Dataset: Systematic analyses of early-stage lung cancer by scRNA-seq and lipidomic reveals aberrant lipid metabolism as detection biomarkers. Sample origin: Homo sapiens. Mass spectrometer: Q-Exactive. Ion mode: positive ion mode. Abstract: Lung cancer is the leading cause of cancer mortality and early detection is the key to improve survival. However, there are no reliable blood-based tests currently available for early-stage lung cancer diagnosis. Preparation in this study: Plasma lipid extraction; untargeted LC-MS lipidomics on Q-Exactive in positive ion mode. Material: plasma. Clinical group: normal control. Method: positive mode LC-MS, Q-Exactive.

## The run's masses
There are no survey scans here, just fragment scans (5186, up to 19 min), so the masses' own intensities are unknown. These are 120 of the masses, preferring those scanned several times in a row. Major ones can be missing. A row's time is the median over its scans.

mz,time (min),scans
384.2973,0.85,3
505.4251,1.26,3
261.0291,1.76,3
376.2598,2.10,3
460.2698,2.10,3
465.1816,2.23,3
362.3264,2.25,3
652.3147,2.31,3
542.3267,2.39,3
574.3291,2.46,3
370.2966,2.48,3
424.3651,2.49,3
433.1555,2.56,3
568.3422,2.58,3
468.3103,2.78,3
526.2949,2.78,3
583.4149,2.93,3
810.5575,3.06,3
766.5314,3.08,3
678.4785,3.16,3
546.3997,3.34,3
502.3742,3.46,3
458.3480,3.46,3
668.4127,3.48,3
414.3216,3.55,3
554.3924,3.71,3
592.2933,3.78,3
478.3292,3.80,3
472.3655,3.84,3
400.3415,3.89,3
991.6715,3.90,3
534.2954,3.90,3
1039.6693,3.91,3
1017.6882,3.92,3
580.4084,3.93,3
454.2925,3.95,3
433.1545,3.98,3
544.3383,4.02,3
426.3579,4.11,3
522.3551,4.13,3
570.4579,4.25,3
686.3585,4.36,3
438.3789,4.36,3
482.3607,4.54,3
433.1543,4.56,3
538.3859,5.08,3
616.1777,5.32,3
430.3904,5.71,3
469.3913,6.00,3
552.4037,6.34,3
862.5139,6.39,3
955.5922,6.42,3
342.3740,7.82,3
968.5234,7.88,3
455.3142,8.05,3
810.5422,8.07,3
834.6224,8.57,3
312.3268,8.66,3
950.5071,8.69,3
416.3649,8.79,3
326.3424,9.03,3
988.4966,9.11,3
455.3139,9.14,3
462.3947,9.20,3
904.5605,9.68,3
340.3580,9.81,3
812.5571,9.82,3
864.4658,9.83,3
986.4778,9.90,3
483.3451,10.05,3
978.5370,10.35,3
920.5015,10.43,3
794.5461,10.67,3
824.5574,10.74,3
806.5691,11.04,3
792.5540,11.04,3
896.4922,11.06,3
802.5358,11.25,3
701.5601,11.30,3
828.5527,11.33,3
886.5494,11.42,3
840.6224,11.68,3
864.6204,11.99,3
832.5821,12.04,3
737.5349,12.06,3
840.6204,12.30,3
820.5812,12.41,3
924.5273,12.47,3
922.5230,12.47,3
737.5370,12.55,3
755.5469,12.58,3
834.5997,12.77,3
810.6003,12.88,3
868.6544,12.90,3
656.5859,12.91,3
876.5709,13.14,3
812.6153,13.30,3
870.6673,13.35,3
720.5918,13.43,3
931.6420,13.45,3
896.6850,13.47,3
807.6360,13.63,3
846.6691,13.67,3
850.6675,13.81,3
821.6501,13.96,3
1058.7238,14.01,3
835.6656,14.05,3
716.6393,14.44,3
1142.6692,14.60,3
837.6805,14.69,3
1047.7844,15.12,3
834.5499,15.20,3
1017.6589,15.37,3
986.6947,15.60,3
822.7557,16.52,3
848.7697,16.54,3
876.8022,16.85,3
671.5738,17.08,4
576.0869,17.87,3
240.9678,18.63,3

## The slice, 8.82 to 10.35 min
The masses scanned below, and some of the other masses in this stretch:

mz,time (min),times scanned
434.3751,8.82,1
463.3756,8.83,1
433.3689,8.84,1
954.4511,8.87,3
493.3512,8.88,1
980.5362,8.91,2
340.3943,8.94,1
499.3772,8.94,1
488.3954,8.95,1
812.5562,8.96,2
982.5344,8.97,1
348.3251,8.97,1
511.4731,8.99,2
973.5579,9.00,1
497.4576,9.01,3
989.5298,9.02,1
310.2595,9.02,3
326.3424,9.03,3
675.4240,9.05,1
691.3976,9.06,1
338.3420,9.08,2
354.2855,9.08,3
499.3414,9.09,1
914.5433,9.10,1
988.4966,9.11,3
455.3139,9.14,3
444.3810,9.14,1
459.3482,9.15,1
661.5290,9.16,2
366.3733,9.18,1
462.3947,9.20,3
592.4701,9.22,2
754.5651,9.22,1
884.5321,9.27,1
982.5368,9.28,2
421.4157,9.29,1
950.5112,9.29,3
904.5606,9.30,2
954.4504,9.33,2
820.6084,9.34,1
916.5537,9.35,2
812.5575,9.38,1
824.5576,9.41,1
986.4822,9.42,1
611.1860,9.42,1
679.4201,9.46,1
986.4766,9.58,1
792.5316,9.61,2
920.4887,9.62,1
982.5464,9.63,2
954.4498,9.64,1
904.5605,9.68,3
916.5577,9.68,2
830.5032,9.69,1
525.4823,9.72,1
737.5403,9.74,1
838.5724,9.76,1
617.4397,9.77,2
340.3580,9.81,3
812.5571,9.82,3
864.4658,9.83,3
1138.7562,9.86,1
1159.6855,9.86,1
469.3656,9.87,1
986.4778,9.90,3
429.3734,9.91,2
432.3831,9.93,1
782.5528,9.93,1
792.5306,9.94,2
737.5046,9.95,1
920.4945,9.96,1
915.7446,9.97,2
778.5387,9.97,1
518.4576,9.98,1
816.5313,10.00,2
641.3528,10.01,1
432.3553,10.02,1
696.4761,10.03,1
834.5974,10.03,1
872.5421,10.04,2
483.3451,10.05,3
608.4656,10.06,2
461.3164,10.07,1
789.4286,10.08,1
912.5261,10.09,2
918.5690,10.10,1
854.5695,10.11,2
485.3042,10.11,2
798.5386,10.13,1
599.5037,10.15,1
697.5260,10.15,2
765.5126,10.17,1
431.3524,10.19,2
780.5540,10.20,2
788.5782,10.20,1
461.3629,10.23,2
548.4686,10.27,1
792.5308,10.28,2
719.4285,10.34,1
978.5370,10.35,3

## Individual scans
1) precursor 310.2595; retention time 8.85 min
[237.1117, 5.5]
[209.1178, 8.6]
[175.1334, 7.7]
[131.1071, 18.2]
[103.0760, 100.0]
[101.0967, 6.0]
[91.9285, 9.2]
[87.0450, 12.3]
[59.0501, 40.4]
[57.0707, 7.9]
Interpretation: Assigned ions: 103.0760 C5H11O2+, 59.0501 C3H7O+. Ion C15H36NO5+, likely [M+NH4]+ of C15H32O5; structure open. (p = 0.97).
Candidates for C15H32O5 [M+NH4]+, with the chance of each: CCCCOCCOCCOCOCCOCCCC (in silico) 0.19 | none of these 0.81

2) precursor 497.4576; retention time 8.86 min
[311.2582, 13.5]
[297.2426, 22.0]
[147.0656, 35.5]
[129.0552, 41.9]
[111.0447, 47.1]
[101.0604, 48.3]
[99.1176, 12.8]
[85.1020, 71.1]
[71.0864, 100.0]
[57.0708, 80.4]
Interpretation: Peaks explained: 129.0552 C6H9O3+, 111.0447 C6H7O2+, 101.0604 C5H9O2+, 85.1020 C6H13+, 71.0864 C5H11+, 57.0708 C4H9+. Composition C31H61O4+; not identified further. (p = 0.99) Likely class: Fatty Acyls.

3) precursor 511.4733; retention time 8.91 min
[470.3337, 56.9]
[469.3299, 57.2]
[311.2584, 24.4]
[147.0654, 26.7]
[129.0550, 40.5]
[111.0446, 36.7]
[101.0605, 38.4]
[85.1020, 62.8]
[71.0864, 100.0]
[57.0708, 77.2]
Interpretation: Composition C32H63O4+; not identified further. (p = 0.99)

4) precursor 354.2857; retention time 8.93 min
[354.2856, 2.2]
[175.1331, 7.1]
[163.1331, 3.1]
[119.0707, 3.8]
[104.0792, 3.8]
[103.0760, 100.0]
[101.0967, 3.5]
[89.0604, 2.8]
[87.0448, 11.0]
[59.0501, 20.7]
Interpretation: Assigned product ions: 103.0760 C5H11O2+, 87.0448 C4H7O2+, 59.0501 C3H7O+. Ion C17H40NO6+, likely [M+NH4]+ of C17H36O6; structure open. (p = 0.95).
Candidates for C17H36O6 [M+NH4]+, with the chance of each: CCCCOCCOCCOCOCCOCCOCCCC 0.42 | none of these 0.58

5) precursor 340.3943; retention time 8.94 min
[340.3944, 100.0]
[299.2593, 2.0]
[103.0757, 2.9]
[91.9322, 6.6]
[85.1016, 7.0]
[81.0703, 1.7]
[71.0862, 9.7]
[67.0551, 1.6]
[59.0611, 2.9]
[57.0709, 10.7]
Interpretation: Tentative formulas, best first: C23H50N+, score 0.54. Under C23H50N+: fragment formulas: 85.1016 C6H13+, 71.0862 C5H11+, 57.0709 C4H9+. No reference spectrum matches.

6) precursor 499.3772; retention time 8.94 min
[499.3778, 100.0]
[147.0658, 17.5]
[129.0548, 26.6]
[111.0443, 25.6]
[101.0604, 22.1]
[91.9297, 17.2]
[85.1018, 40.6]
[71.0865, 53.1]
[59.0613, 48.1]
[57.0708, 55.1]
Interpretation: Fragments with one fitting formula: 85.1018 C6H13+, 71.0865 C5H11+, 59.0613 C2H7N2+, 57.0708 C4H9+. Formula: undetermined. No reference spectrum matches.

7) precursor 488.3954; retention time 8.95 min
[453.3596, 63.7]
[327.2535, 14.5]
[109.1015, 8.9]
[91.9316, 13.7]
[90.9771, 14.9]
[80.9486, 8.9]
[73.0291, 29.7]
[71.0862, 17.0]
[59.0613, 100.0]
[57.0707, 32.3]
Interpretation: Neutral losses: H2O + NH3 to 453.3596. Composition C27H54NO6+; not identified further. (p = 0.97) Likely class: Glycerolipids. A better scan would help confirm this.

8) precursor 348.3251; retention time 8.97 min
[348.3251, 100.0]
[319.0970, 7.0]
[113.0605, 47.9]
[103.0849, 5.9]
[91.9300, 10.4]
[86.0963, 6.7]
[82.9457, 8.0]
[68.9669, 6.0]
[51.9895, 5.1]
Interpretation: Best ion formula, uncertain: C21H43NNaO+. This ion alone may not settle the call.

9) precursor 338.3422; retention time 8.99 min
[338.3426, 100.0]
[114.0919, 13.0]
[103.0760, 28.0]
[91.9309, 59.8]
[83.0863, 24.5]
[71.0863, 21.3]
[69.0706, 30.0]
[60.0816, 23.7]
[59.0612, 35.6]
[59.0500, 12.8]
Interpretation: Ion C22H44NO+, likely [M+H]+ of C22H43NO; structure open. (p = 0.78)

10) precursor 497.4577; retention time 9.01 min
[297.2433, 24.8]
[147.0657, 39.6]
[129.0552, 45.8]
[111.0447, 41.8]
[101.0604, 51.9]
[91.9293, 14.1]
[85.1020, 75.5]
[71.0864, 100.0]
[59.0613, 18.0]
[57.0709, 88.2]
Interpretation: Assigned product ions: 101.0604 C5H9O2+, 85.1020 C6H13+, 71.0864 C5H11+, 57.0709 C4H9+. Composition C31H61O4+; not identified further. (p = 0.99)

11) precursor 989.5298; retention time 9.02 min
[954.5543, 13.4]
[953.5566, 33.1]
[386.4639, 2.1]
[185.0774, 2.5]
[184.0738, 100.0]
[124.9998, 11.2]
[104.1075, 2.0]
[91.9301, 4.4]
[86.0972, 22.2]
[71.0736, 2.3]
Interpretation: Neutral losses: HCl to 953.5566. Fragments with one fitting formula: 86.0972 C5H12N+. Formula: undetermined. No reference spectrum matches.

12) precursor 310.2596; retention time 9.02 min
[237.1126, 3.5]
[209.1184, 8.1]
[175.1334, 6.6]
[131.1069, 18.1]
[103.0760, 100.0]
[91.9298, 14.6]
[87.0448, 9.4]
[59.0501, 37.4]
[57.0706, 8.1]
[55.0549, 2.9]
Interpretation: Peaks explained: 131.1069 C7H15O2+, 103.0760 C5H11O2+, 59.0501 C3H7O+. Ion C15H36NO5+, likely [M+NH4]+ of C15H32O5; structure open. (p = 0.97).
Candidates for C15H32O5 [M+NH4]+, with the chance of each: CCCCOCCOCCOCOCCOCCCC (in silico) 0.19 | none of these 0.81

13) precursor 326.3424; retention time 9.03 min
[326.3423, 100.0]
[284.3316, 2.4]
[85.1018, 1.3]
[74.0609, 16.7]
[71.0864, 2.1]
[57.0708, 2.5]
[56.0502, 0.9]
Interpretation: Assigned ions: 74.0609 C3H8NO+, 57.0708 C4H9+. Ion C21H44NO+, likely [M+H]+ of C21H43NO; structure open. (p = 0.95).
Candidates for C21H43NO [M+H]+, with the chance of each: N-methyl-N-octadecylacetamide, CCCCCCCCCCCCCCCCCCN(C)C(C)=O 0.48 | none of these 0.52

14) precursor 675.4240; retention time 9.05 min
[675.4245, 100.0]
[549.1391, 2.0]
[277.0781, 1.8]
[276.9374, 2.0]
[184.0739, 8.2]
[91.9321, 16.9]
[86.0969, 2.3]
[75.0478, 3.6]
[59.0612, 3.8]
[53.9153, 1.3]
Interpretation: Fragments with one fitting formula: 86.0969 C5H12N+, 59.0612 C2H7N2+. Formula: undetermined. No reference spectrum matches.

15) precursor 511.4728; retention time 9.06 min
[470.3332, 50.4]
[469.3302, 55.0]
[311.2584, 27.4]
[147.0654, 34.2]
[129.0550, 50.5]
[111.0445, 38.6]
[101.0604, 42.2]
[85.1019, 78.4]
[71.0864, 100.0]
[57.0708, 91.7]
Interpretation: Fragments: 71.0864 C5H11+, 57.0708 C4H9+. Composition C32H63O4+; not identified further. (p = 0.99)

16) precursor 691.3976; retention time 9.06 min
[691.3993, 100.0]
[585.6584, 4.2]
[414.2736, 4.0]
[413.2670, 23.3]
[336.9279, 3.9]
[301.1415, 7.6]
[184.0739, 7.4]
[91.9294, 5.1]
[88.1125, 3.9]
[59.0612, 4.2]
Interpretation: Fragments with one fitting formula: 88.1125 C5H14N+, 59.0612 C2H7N2+. Formula: undetermined. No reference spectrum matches.

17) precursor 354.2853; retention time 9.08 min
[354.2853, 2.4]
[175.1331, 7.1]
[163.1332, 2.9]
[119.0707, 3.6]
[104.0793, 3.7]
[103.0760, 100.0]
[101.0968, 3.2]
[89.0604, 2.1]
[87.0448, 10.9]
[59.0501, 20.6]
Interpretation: Peaks explained: 175.1331 C9H19O3+, 103.0760 C5H11O2+, 87.0448 C4H7O2+, 59.0501 C3H7O+. Ion C17H40NO6+, likely [M+NH4]+ of C17H36O6; structure open. (p = 0.95). Likely class: Organooxygen compounds.
Candidates for C17H36O6 [M+NH4]+, with the chance of each: CCCCOCCOCCOCOCCOCCOCCCC 0.42 | none of these 0.58

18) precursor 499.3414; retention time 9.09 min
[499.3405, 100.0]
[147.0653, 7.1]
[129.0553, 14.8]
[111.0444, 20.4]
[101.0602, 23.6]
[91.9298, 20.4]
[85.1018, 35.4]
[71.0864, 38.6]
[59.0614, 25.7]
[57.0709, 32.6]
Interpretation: Fragments with one fitting formula: 85.1018 C6H13+, 71.0864 C5H11+, 59.0614 C2H7N2+, 57.0709 C4H9+. Formula: undetermined. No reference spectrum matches.

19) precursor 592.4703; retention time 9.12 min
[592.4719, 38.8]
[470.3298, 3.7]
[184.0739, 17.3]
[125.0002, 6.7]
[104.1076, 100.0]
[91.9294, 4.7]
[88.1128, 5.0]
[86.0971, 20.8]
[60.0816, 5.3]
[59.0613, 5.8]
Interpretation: Assigned ions: 184.0739 C5H15NO4P+, 125.0002 C2H6O4P+, 104.1076 C5H14NO+, 86.0971 C5H12N+. Lipid LPC O-24:1 (C32H66NO6P, [M+H]+); chains and positions are not fixed. (p = 0.94)

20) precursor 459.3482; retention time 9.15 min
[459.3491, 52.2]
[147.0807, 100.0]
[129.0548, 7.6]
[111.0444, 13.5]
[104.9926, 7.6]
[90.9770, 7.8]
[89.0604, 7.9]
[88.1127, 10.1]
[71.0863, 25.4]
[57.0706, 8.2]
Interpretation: Fragments with one fitting formula: 89.0604 C4H9O2+, 88.1127 C5H14N+, 71.0863 C5H11+, 57.0706 C4H9+. Formula: undetermined. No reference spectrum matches.

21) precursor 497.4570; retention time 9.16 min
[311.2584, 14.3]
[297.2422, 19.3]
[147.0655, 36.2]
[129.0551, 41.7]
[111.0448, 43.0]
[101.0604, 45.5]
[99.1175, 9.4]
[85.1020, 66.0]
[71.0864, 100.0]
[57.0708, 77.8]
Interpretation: Fragment formulas: 85.1020 C6H13+, 71.0864 C5H11+, 57.0708 C4H9+. Composition C31H61O4+; not identified further. (p = 0.99)

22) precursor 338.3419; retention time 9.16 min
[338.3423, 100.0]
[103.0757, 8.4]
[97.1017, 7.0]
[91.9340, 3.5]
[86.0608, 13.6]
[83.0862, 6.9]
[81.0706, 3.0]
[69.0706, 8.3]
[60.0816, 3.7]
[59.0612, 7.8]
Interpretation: Assigned product ions: 97.1017 C7H13+, 86.0608 C4H8NO+, 83.0862 C6H11+, 81.0706 C6H9+, 69.0706 C5H9+, 60.0816 C3H10N+. Ion C22H44NO+, likely [M+H]+ of C22H43NO; structure open. (p = 0.91)

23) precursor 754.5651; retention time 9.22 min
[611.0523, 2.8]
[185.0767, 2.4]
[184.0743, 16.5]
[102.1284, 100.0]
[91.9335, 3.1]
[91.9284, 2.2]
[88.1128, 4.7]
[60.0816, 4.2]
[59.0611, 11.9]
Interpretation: Fragments with one fitting formula: 102.1284 C6H16N+, 59.0611 C2H7N2+. Formula: undetermined. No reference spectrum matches.

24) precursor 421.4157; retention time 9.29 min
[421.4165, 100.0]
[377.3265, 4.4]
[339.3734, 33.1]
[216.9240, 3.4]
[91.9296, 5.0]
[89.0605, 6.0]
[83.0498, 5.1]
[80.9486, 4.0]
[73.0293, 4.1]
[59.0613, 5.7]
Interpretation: Fragments: 339.3734 C22H47N2+, 83.0498 C5H7O+, 59.0613 C2H7N2+. Best ion formula, uncertain: C27H53N2O+. (p = 0.73)

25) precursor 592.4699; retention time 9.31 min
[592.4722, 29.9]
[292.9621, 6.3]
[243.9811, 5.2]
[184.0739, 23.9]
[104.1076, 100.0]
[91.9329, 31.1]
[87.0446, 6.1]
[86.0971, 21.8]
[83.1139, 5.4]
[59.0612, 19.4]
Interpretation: Assigned ions: 184.0739 C5H15NO4P+, 104.1076 C5H14NO+, 86.0971 C5H12N+. Likely the lipid LPC O-24:1 (C32H66NO6P, [M+H]+). (p = 0.89)

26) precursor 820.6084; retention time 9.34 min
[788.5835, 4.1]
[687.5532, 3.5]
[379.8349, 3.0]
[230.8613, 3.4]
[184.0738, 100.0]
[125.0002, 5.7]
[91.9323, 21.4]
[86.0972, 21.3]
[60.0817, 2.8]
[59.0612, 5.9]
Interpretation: Fragments with one fitting formula: 86.0972 C5H12N+, 59.0612 C2H7N2+. Formula: undetermined. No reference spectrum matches.

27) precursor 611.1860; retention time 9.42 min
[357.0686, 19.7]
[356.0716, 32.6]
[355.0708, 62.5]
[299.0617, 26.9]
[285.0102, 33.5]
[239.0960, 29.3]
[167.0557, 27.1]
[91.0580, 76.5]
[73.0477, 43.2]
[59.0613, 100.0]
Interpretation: Reads as siloxane background ion. (p = 0.95)

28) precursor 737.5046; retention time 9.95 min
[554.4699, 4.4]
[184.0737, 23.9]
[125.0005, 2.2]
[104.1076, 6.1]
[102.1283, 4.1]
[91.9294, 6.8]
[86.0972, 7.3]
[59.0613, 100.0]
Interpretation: Fragments with one fitting formula: 104.1076 C5H14NO+, 86.0972 C5H12N+, 59.0613 C2H7N2+. Formula: undetermined. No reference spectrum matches.

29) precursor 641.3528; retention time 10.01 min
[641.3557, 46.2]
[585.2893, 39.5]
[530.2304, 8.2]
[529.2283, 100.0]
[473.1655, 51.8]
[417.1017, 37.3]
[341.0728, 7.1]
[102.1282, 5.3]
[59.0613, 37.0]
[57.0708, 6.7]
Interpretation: Fragments with one fitting formula: 102.1282 C6H16N+, 59.0613 C2H7N2+, 57.0708 C4H9+. Formula: undetermined. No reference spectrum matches.

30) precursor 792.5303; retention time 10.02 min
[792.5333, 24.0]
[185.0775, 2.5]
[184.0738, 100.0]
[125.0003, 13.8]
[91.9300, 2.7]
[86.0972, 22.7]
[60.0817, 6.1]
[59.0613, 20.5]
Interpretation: Fragments with one fitting formula: 86.0972 C5H12N+, 60.0817 C3H10N+, 59.0613 C2H7N2+. Formula: undetermined. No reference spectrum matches.

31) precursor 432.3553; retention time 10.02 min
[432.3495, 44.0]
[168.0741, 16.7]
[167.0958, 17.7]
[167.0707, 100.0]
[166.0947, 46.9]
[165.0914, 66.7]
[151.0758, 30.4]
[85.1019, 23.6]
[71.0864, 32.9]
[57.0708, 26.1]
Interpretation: Fragments with one fitting formula: 85.1019 C6H13+, 71.0864 C5H11+, 57.0708 C4H9+. Formula: undetermined. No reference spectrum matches.

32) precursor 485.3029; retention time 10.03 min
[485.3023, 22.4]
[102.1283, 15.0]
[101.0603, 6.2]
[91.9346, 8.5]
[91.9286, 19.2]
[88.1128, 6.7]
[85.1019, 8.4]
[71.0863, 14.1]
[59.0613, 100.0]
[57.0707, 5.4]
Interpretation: Fragments with one fitting formula: 102.1283 C6H16N+, 88.1128 C5H14N+, 85.1019 C6H13+, 71.0863 C5H11+, 59.0613 C2H7N2+. Tentative formulas, best first: C28H41N2O5+, score 0.11. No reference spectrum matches.

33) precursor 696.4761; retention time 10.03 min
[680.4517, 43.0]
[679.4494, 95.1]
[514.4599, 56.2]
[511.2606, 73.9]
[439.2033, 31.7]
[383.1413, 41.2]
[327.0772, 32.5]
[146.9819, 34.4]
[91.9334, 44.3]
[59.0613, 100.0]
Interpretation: Neutral losses: NH3 to 679.4494. Fragments with one fitting formula: 59.0613 C2H7N2+. Formula: undetermined. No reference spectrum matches.

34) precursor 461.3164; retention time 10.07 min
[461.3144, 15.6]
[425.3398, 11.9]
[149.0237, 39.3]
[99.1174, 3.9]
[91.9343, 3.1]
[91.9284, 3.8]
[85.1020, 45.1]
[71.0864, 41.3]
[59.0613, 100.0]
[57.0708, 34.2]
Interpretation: Neutral losses: HCl to 425.3398. Fragments with one fitting formula: 85.1020 C6H13+, 71.0864 C5H11+, 59.0613 C2H7N2+, 57.0708 C4H9+. Formula: undetermined. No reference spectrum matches.

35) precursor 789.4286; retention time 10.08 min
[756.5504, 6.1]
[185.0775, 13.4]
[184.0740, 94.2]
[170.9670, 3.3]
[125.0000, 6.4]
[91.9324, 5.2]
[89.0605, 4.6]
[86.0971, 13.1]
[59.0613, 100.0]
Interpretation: Fragments with one fitting formula: 86.0971 C5H12N+, 59.0613 C2H7N2+. Formula: undetermined. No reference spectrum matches.

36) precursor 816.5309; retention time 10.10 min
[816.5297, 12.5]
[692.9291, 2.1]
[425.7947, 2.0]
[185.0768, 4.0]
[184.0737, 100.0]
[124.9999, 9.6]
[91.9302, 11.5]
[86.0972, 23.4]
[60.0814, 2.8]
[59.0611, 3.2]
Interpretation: Best ion formula, uncertain: C41H80NNaO11P+. This ion alone may not settle the call. (p = 0.58)

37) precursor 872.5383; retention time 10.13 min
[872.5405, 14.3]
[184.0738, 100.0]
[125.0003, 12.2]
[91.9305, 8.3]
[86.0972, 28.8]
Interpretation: Best ion formula, uncertain: C47H80NNaO10P+. This ion alone may not settle the call. (p = 0.82)

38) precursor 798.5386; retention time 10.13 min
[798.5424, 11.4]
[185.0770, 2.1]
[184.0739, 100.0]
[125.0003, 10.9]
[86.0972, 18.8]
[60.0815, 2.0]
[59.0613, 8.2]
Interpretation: Fragments with one fitting formula: 86.0972 C5H12N+, 59.0613 C2H7N2+. Formula: undetermined. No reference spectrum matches.

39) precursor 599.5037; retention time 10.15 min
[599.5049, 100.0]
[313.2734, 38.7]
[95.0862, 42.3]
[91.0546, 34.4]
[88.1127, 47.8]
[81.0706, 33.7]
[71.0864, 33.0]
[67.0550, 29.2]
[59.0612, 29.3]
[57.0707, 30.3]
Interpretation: Fragments: 313.2734 C19H37O3+, 95.0862 C7H11+, 91.0546 C7H7+, 81.0706 C6H9+, 71.0864 C5H11+, 57.0707 C4H9+. Best ion formula, uncertain: C39H67O4+. (p = 0.52)

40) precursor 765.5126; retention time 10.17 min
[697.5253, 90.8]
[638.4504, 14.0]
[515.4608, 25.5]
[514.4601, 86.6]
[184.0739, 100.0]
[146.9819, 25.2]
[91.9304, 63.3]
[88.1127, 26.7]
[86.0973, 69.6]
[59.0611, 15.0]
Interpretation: Fragments with one fitting formula: 88.1127 C5H14N+, 86.0973 C5H12N+, 59.0611 C2H7N2+. Formula: undetermined. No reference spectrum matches.

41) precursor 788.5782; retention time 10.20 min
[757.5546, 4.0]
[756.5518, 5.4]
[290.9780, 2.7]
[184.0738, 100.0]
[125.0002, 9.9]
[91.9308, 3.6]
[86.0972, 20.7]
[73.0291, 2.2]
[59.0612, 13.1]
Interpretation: Fragment formulas: 184.0738 C5H15NO4P+, 86.0972 C5H12N+. Best ion formula, uncertain: C43H83NO9P+.

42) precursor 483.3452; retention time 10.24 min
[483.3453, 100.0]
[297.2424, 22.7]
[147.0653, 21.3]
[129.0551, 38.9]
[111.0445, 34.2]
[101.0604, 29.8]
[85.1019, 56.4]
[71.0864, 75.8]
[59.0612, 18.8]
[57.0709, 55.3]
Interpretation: Tentatively 2-O-(8-methylnonyl) 1-O-undecyl benzene-1,2-dicarboxylate, CCCCCCCCCCCOC(=O)c1ccccc1C(=O)OCCCCCCCC(C)C or a related isomer (C29H48O4, [M+Na]+). This ion alone may not settle the call. (p = 0.51)

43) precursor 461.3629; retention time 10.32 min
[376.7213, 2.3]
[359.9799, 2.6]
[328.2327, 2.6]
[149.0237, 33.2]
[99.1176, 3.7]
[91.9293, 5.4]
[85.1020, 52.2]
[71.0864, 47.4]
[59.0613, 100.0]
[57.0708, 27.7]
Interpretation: Peaks explained: 85.1020 C6H13+, 71.0864 C5H11+. Composition C29H49O4+; not identified further. (p = 1.00) Likely class: Benzene and substituted derivatives.

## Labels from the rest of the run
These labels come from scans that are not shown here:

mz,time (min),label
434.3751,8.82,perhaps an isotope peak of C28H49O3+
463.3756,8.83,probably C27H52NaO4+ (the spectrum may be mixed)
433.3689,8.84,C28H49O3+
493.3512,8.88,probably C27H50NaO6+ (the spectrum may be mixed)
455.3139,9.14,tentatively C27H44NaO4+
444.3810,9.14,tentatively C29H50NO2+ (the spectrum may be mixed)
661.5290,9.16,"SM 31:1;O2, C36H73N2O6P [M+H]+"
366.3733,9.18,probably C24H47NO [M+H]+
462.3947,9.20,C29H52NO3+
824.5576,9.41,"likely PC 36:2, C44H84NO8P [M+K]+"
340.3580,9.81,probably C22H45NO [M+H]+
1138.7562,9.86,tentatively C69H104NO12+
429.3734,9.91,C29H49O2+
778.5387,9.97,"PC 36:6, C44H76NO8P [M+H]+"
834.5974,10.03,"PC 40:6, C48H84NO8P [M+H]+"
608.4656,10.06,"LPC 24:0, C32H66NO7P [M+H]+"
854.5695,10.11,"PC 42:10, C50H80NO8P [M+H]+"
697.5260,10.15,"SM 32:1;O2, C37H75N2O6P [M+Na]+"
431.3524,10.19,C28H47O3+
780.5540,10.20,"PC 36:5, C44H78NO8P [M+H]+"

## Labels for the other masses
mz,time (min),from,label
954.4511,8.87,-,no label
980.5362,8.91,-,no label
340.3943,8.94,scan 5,no label
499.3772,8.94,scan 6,no label
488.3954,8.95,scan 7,probably C27H54NO6+
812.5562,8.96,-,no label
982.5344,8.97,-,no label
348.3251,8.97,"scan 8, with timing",probably [M+Na]+ of the molecule that gives 326.3424 (C21H43NO)
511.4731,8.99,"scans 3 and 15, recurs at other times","C32H63O4+ (perhaps background, or a peak's tail)"
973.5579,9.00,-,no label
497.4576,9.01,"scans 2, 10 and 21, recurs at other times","C31H61O4+ (perhaps background, or a peak's tail)"
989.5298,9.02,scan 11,no label
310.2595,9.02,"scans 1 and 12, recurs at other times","probably C15H32O5 [M+NH4]+ (perhaps background, or a peak's tail)"
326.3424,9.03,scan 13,probably C21H43NO [M+H]+
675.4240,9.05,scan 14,no label
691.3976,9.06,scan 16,no label
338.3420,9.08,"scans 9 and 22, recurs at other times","probably C22H43NO [M+H]+ (perhaps background, or a peak's tail)"
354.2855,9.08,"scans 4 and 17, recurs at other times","probably C17H36O6 [M+NH4]+ (perhaps background, or a peak's tail)"
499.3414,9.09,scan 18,no label
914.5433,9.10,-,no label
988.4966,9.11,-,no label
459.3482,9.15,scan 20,no label
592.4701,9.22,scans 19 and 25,"LPC O-24:1, C32H66NO6P [M+H]+"
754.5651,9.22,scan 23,no label
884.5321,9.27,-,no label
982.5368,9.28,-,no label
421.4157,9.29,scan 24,tentatively C27H53N2O+
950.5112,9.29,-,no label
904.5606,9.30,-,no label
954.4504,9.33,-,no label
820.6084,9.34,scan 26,no label
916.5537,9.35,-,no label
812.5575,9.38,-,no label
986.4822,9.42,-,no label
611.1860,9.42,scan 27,probably a siloxane background ion
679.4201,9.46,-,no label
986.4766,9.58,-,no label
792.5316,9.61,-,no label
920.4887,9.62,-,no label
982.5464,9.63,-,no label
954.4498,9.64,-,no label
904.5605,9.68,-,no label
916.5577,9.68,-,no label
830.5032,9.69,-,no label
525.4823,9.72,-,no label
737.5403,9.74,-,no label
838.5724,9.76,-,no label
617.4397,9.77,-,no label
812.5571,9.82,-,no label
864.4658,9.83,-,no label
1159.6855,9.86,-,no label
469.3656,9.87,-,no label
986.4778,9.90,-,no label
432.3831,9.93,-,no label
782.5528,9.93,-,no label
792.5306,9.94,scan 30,no label
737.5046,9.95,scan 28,no label
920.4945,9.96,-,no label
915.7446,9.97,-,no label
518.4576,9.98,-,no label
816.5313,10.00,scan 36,tentatively C41H80NNaO11P+
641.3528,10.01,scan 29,no label
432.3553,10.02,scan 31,no label
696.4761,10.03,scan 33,no label
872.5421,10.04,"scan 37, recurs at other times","tentatively C47H80NNaO10P+ (perhaps background, or a peak's tail)"
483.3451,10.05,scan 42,"tentatively 2-O-(8-methylnonyl) 1-O-undecyl benzene-1,2-dicarboxylate or an isomer, C29H48O4 [M+Na]+, usually a lab contaminant"
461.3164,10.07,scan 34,no label
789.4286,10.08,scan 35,no label
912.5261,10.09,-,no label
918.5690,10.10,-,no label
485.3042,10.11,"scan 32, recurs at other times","no label (perhaps background, or a peak's tail)"
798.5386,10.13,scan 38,no label
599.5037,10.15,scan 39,tentatively C39H67O4+
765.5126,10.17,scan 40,no label
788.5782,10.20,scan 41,tentatively C43H83NO9P+
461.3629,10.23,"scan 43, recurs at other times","C29H49O4+ (perhaps background, or a peak's tail)"
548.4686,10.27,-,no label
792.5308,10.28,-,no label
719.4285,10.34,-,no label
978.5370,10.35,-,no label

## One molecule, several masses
- At 9.03 min, 2 masses probably come from one molecule, C21H43NO: 326.3424 [M+H]+ and 348.3251 [M+Na]+.